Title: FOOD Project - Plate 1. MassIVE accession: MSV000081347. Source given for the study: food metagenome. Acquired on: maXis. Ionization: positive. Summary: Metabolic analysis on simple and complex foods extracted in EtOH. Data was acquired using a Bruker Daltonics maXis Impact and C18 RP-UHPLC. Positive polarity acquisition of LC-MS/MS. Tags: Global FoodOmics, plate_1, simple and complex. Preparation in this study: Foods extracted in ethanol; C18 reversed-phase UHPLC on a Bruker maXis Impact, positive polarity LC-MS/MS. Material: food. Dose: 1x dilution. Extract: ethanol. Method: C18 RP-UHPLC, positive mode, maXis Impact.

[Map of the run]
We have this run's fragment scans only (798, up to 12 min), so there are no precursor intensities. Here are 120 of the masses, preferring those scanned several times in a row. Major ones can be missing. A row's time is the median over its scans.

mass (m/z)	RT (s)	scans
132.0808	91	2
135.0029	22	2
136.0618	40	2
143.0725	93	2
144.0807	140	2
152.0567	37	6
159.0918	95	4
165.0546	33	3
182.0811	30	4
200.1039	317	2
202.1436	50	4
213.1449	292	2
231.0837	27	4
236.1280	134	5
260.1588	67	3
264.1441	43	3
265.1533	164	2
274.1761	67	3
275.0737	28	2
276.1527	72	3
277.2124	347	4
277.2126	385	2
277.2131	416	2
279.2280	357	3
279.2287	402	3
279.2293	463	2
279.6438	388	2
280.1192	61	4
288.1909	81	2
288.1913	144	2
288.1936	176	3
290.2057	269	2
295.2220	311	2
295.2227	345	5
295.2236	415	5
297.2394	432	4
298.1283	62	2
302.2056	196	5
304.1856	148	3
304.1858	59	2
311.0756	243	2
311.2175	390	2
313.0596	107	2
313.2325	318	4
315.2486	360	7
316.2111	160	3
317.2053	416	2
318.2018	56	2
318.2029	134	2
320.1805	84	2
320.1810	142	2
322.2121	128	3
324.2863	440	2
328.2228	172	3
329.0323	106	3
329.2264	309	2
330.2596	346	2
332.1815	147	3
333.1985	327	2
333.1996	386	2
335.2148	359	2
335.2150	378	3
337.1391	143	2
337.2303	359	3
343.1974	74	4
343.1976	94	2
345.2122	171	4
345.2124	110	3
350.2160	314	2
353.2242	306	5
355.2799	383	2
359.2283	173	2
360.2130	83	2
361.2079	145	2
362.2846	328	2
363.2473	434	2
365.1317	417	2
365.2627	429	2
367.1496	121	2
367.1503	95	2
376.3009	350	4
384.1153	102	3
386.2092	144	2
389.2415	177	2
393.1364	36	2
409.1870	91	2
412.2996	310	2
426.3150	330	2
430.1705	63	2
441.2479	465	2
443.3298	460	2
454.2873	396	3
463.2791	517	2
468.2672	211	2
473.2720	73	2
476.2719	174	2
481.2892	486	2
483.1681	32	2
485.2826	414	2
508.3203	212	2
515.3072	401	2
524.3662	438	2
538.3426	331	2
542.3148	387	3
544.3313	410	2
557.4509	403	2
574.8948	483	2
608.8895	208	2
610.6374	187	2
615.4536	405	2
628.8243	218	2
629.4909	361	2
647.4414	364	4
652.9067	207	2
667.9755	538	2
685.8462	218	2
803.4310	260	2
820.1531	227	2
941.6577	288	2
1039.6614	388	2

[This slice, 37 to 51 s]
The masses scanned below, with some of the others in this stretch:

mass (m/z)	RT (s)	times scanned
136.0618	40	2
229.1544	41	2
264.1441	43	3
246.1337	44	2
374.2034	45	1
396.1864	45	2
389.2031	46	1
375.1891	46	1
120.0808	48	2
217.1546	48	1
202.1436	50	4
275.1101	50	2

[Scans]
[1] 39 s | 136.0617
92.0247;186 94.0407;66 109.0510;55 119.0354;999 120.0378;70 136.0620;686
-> C5H5N5, seen as [M+H]+. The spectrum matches Adenine, Nc1ncnc2[nH]cnc12 (MSI level 2).
Peak formulas, by exact mass:
- 92.0247 C4H2N3+ (CH4N2 lost)
- 94.0407 C4H4N3+ (CH2N2 lost)
- 109.0510 C4H5N4+ (HCN lost)
- 119.0354 C5H3N4+ (NH3 lost)
- 136.0620 precursor

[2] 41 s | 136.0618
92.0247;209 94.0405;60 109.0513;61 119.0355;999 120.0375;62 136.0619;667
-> Neutral formula C5H5N5 ([M+H]+); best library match Adenine, SMILES Nc1ncnc2[nH]cnc12.
Peak formulas, by exact mass:
- 92.0247 C4H2N3+ (CH4N2 lost)
- 94.0405 C4H4N3+ (CH2N2 lost)
- 109.0513 C4H5N4+ (HCN lost)
- 119.0355 C5H3N4+ (NH3 lost)
- 136.0619 precursor

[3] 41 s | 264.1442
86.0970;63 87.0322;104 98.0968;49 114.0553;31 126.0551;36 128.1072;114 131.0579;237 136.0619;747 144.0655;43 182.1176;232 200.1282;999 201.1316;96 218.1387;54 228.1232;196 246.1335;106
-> The ion is C11H22NO6+. Confidence 0.94.
Ranked candidates for C11H21NO6 [M+H]+:
- 28% CC(C)CC(NCC(=O)C(O)C(O)CO)C(=O)O
- 13% CC(C)CC(NCC1(O)OCC(O)C1O)C(=O)O (in silico)
- 59% not listed
Peak formulas, by exact mass:
- 86.0970 C5H12N+
- 98.0968 C6H12N+
- 128.1072 C7H14NO+
- 144.0655 C6H10NO3+
- 182.1176 C10H16NO2+
- 200.1282 C10H18NO3+ (CH2O2 + H2O lost)
- 218.1387 C10H20NO4+ (CH2O2 lost)
- 228.1232 C11H18NO4+ (2 H2O lost)
- 246.1335 C11H20NO5+ (H2O lost)

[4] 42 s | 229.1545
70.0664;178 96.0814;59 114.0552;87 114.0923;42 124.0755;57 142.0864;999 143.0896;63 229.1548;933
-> Tentatively Tmap, CC(C(=O)N1CCCC1C(=O)[O-])[N+](C)(C)C (C11H21N2O3, [M]+). Confidence 0.68.
Ranked candidates:
- 68% Tmap, CC(C(=O)N1CCCC1C(=O)[O-])[N+](C)(C)C as [M]+
- 3% C[N+](C)(C)CCC(=O)N1CCCC1C(=O)O as [M]+ (in silico)
- 29% not listed
Peak formulas, by exact mass:
- 96.0814 C6H10N+
- 114.0552 C5H8NO2+
- 114.0923 C6H12NO+
- 124.0755 C7H10NO+
- 142.0864 C7H12NO2+ (C4H9NO lost)
- 229.1548 precursor

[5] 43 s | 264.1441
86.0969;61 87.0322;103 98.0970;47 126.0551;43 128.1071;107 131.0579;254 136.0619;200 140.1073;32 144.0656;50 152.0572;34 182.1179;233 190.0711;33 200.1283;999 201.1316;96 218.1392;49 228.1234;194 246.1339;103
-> Likely formula C11H21NO6 ([M+H]+, ion C11H22NO6+). Confidence 0.99.
Ranked candidates for C11H21NO6 [M+H]+:
- 19% CC(C)CC(NCC(=O)C(O)C(O)CO)C(=O)O
- 16% CC(C)CC(NCC1(O)OCC(O)C1O)C(=O)O (in silico)
- 65% not listed
Peak formulas, by exact mass:
- 86.0969 C5H12N+
- 98.0970 C6H12N+
- 126.0551 C6H8NO2+
- 128.1071 C7H14NO+
- 144.0656 C6H10NO3+
- 182.1179 C10H16NO2+
- 200.1283 C10H18NO3+ (CH2O2 + H2O lost)
- 218.1392 C10H20NO4+ (CH2O2 lost)
- 228.1234 C11H18NO4+ (2 H2O lost)
- 246.1339 C11H20NO5+ (H2O lost)

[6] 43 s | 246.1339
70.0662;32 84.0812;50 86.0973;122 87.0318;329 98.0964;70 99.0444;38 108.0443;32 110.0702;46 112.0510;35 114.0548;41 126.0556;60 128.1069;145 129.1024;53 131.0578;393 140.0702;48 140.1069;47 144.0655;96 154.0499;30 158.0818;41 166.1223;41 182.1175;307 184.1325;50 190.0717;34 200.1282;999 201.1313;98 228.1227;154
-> Elutes with scan 5, and together they fit one molecule, C11H21NO6, as [M+H]+ there and [M+H-H2O]+ here. So this ion is probably C11H20NO5+.
Peak formulas, by exact mass:
- 84.0812 C5H10N+
- 86.0973 C5H12N+
- 98.0964 C6H12N+
- 114.0548 C5H8NO2+
- 126.0556 C6H8NO2+
- 128.1069 C7H14NO+
- 140.0702 C7H10NO2+
- 140.1069 C8H14NO+
- 144.0655 C6H10NO3+
- 158.0818 C7H12NO3+ (C4H8O2 lost)
- 166.1223 C10H16NO+ (CH4O4 lost)
- 182.1175 C10H16NO2+ (CH2O2 + H2O lost)
- 184.1325 C10H18NO2+ (CH2O3 lost)
- 200.1282 C10H18NO3+ (CH2O2 lost)
- 228.1227 C11H18NO4+ (H2O lost)

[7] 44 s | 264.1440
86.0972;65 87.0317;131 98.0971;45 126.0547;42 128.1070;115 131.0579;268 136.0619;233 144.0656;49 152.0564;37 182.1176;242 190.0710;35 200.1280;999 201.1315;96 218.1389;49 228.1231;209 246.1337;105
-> Likely formula C11H21NO6 ([M+H]+, ion C11H22NO6+). Confidence 0.99.
Ranked candidates for C11H21NO6 [M+H]+:
- 19% CC(C)CC(NCC(=O)C(O)C(O)CO)C(=O)O
- 16% CC(C)CC(NCC1(O)OCC(O)C1O)C(=O)O (in silico)
- 65% not listed
Peak formulas, by exact mass:
- 86.0972 C5H12N+
- 98.0971 C6H12N+
- 126.0547 C6H8NO2+
- 128.1070 C7H14NO+
- 144.0656 C6H10NO3+
- 182.1176 C10H16NO2+
- 200.1280 C10H18NO3+ (CH2O2 + H2O lost)
- 218.1389 C10H20NO4+ (CH2O2 lost)
- 228.1231 C11H18NO4+ (2 H2O lost)
- 246.1337 C11H20NO5+ (H2O lost)

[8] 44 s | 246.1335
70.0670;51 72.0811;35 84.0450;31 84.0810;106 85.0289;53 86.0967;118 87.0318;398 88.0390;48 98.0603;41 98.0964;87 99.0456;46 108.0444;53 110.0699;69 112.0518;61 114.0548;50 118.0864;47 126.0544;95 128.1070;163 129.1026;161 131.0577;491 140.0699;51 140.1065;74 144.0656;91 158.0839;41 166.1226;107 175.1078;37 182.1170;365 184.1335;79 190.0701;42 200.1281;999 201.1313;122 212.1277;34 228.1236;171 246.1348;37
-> Appears at about the same time as scan 5, and together they fit one molecule, C11H21NO6, as [M+H]+ there and [M+H-H2O]+ here. So this ion is probably C11H20NO5+.
Peak formulas, by exact mass:
- 84.0810 C5H10N+
- 85.0289 C4H5O2+
- 86.0967 C5H12N+
- 88.0390 C3H6NO2+
- 98.0603 C5H8NO+
- 98.0964 C6H12N+
- 108.0444 C6H6NO+
- 114.0548 C5H8NO2+
- 118.0864 C5H12NO2+
- 126.0544 C6H8NO2+
- 128.1070 C7H14NO+
- 140.0699 C7H10NO2+
- 140.1065 C8H14NO+
- 144.0656 C6H10NO3+
- 166.1226 C10H16NO+ (CH4O4 lost)
- 182.1170 C10H16NO2+ (CH2O2 + H2O lost)
- 184.1335 C10H18NO2+ (CH2O3 lost)
- 190.0701 C7H12NO5+ (C4H8 lost)
- 200.1281 C10H18NO3+ (CH2O2 lost)
- 228.1236 C11H18NO4+ (H2O lost)
- 246.1348 precursor

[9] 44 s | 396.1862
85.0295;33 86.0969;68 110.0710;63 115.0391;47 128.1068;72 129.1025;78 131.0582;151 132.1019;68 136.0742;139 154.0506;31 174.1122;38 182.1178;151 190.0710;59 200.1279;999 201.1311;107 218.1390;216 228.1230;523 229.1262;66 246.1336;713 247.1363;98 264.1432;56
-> Likely formula C16H29NO10 ([M+H]+, ion C16H30NO10+). Confidence 0.79.
Peak formulas, by exact mass:
- 86.0969 C5H12N+
- 115.0391 C5H7O3+
- 128.1068 C7H14NO+
- 132.1019 C6H14NO2+
- 182.1178 C10H16NO2+
- 190.0710 C7H12NO5+
- 200.1279 C10H18NO3+
- 218.1390 C10H20NO4+
- 228.1230 C11H18NO4+
- 246.1336 C11H20NO5+
- 264.1432 C11H22NO6+

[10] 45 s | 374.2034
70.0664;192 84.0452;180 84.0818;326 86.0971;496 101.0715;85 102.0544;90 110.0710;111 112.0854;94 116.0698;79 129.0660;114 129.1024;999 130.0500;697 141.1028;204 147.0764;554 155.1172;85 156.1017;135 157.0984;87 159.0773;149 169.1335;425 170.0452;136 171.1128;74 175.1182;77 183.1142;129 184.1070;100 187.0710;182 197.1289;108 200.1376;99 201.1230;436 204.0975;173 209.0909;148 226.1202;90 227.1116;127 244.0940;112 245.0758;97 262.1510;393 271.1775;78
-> Tentative composition C15H28N5O6+. Confidence 0.79.
Ranked candidates for C15H27N5O6 [M+H]+:
- 7% Asn-Ile-Gln, CCC(C)C(NC(=O)C(N)CC(N)=O)C(=O)NC(CCC(N)=O)C(=O)O
- 5% Leu-Asn-Gln, CC(C)CC(N)C(=O)NC(CC(N)=O)C(=O)NC(CCC(N)=O)C(=O)O
- 4% Asn-Leu-Gln, CC(C)CC(NC(=O)C(N)CC(N)=O)C(=O)NC(CCC(N)=O)C(=O)O
- 84% not listed
Peak formulas, by exact mass:
- 84.0452 C4H6NO+
- 84.0818 C5H10N+
- 86.0971 C5H12N+
- 101.0715 C4H9N2O+
- 102.0544 C4H8NO2+
- 110.0710 C5H8N3+
- 116.0698 C5H10NO2+
- 129.0660 C5H9N2O2+
- 130.0500 C5H8NO3+
- 141.1028 C7H13N2O+
- 147.0764 C5H11N2O3+
- 155.1172 C8H15N2O+
- 156.1017 C8H14NO2+
- 157.0984 C7H13N2O2+
- 159.0773 C6H11N2O3+
- 169.1335 C9H17N2O+
- 171.1128 C8H15N2O2+
- 175.1182 C6H15N4O2+
- 184.1070 C8H14N3O2+
- 187.0710 C7H11N2O4+
- 197.1289 C10H17N2O2+
- 201.1230 C9H17N2O3+
- 204.0975 C7H14N3O4+
- 245.0758 C9H13N2O6+
- 262.1510 C9H20N5O4+
- 271.1775 C12H23N4O3+

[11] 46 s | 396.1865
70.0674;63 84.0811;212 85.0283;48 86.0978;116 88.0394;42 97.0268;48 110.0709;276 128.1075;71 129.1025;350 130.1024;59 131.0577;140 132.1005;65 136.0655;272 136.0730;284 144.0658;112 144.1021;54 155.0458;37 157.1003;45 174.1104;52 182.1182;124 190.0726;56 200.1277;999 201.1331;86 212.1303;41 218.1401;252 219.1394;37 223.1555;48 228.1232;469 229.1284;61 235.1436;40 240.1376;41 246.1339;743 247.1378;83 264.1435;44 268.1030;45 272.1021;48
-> Likely formula C16H29NO10 ([M+H]+, ion C16H30NO10+). Confidence 0.74.
Peak formulas, by exact mass:
- 84.0811 C5H10N+
- 85.0283 C4H5O2+
- 88.0394 C3H6NO2+
- 128.1075 C7H14NO+
- 144.0658 C6H10NO3+
- 144.1021 C7H14NO2+
- 157.1003 C12H13+
- 182.1182 C10H16NO2+
- 200.1277 C10H18NO3+
- 218.1401 C10H20NO4+
- 223.1555 C10H23O5+
- 228.1232 C11H18NO4+
- 246.1339 C11H20NO5+
- 264.1435 C11H22NO6+
- 268.1030 C9H18NO8+

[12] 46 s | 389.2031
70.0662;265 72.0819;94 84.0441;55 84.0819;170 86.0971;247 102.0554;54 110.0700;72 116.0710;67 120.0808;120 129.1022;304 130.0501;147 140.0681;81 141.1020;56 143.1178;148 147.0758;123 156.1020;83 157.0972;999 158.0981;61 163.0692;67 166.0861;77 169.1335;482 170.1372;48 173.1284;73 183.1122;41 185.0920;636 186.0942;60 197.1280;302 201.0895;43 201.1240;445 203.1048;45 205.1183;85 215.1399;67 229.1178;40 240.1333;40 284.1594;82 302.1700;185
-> Tentative composition C16H29N4O7+. Confidence 0.61.
Peak formulas, by exact mass:
- 70.0662 C4H8N+
- 72.0819 C4H10N+
- 84.0441 C4H6NO+
- 84.0819 C5H10N+
- 86.0971 C5H12N+
- 102.0554 C4H8NO2+
- 116.0710 C5H10NO2+
- 120.0808 C8H10N+
- 130.0501 C5H8NO3+
- 141.1020 C7H13N2O+
- 143.1178 C7H15N2O+
- 147.0758 C5H11N2O3+
- 156.1020 C8H14NO2+
- 157.0972 C7H13N2O2+
- 166.0861 C9H12NO2+
- 169.1335 C9H17N2O+
- 173.1284 C8H17N2O2+
- 183.1122 C9H15N2O2+
- 185.0920 C8H13N2O3+
- 197.1280 C10H17N2O2+
- 201.1240 C9H17N2O3+
- 205.1183 C8H17N2O4+
- 215.1399 C10H19N2O3+
- 284.1594 C13H22N3O4+
- 302.1700 C13H24N3O5+ (C3H5NO2 lost)

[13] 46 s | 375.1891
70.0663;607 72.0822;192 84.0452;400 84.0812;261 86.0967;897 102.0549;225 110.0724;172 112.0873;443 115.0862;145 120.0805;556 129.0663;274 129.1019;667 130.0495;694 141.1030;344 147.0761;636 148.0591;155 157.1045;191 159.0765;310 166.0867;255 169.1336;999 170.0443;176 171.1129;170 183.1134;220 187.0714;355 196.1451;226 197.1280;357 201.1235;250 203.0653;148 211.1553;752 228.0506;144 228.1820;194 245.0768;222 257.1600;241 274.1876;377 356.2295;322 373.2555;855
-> Tentative composition C15H27N4O7+. This spectrum alone may not be enough to confirm it. Confidence 0.59.
Peak formulas, by exact mass:
- 70.0663 C4H8N+
- 84.0452 C4H6NO+
- 84.0812 C5H10N+
- 86.0967 C5H12N+
- 102.0549 C4H8NO2+
- 112.0873 C5H10N3+
- 115.0862 C5H11N2O+
- 120.0805 C8H10N+
- 129.0663 C5H9N2O2+
- 130.0495 C5H8NO3+
- 141.1030 C7H13N2O+
- 147.0761 C5H11N2O3+
- 159.0765 C6H11N2O3+
- 166.0867 C9H12NO2+
- 169.1336 C9H17N2O+
- 170.0443 C7H8NO4+
- 171.1129 C8H15N2O2+
- 183.1134 C9H15N2O2+
- 187.0714 C7H11N2O4+
- 196.1451 C10H18N3O+
- 197.1280 C10H17N2O2+
- 201.1235 C9H17N2O3+
- 203.0653 C7H11N2O5+
- 211.1553 C10H19N4O+
- 228.0506 C9H10NO6+
- 245.0768 C9H13N2O6+
- 257.1600 C11H21N4O3+

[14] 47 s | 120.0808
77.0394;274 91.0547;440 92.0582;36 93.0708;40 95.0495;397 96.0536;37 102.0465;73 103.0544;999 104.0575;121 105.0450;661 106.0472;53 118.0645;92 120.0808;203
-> The ion is C8H10N+. Confidence 1.00.
Peak formulas, by exact mass:
- 77.0394 C6H5+ (C2H5N lost)
- 91.0547 C7H7+ (CH3N lost)
- 93.0708 C7H9+ (HCN lost)
- 103.0544 C8H7+ (NH3 lost)
- 120.0808 precursor

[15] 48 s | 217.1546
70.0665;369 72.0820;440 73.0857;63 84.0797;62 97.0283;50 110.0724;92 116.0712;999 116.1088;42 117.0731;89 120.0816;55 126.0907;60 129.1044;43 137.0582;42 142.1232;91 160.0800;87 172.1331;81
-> Likely formula C10H20N2O3 ([M+H]+, ion C10H21N2O3+). Confidence 0.93. Likely class: Carboxylic acids and derivatives.
Ranked candidates for C10H20N2O3 [M+H]+:
- 16% Valylvaline, CC(C)C(N)C(=O)NC(C(=O)O)C(C)C
- 84% not listed
Peak formulas, by exact mass:
- 72.0820 C4H10N+
- 84.0797 C5H10N+
- 97.0283 C5H5O2+
- 116.0712 C5H10NO2+
- 120.0816 C8H10N+
- 126.0907 C7H12NO+ (C3H9NO2 lost)
- 142.1232 C8H16NO+ (C2H5NO2 lost)
- 172.1331 C9H18NO2+ (CH3NO lost)

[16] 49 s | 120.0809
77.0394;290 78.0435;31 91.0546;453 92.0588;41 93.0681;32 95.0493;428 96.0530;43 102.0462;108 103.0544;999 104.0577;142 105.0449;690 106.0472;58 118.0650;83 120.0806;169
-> The ion is C8H10N+. Confidence 1.00.
Peak formulas, by exact mass:
- 77.0394 C6H5+ (C2H5N lost)
- 91.0546 C7H7+ (CH3N lost)
- 102.0462 C8H6+•
- 103.0544 C8H7+ (NH3 lost)
- 120.0806 precursor

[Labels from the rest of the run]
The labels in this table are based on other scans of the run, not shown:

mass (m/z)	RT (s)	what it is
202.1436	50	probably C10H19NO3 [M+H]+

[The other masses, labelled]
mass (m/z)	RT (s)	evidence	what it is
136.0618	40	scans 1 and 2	putatively Adenine, C5H5N5 [M+H]+
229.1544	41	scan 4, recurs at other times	tentatively Tmap, C11H21N2O3 [M]+ (perhaps background, or a peak's tail)
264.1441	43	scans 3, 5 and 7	probably C11H21NO6 [M+H]+
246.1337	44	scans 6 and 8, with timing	probably [M+H-H2O]+ of the molecule that gives 264.1441 (C11H21NO6)
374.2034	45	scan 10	tentatively C15H28N5O6+
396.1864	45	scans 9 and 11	probably C16H29NO10 [M+H]+
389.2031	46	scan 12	tentatively C16H29N4O7+
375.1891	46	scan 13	tentatively C15H27N4O7+
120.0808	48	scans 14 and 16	C8H10N+
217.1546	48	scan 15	probably C10H20N2O3 [M+H]+
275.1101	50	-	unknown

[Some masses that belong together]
- At 43 s, 2 masses probably come from one molecule, C11H21NO6: 264.1441 [M+H]+ and 246.1337 [M+H-H2O]+.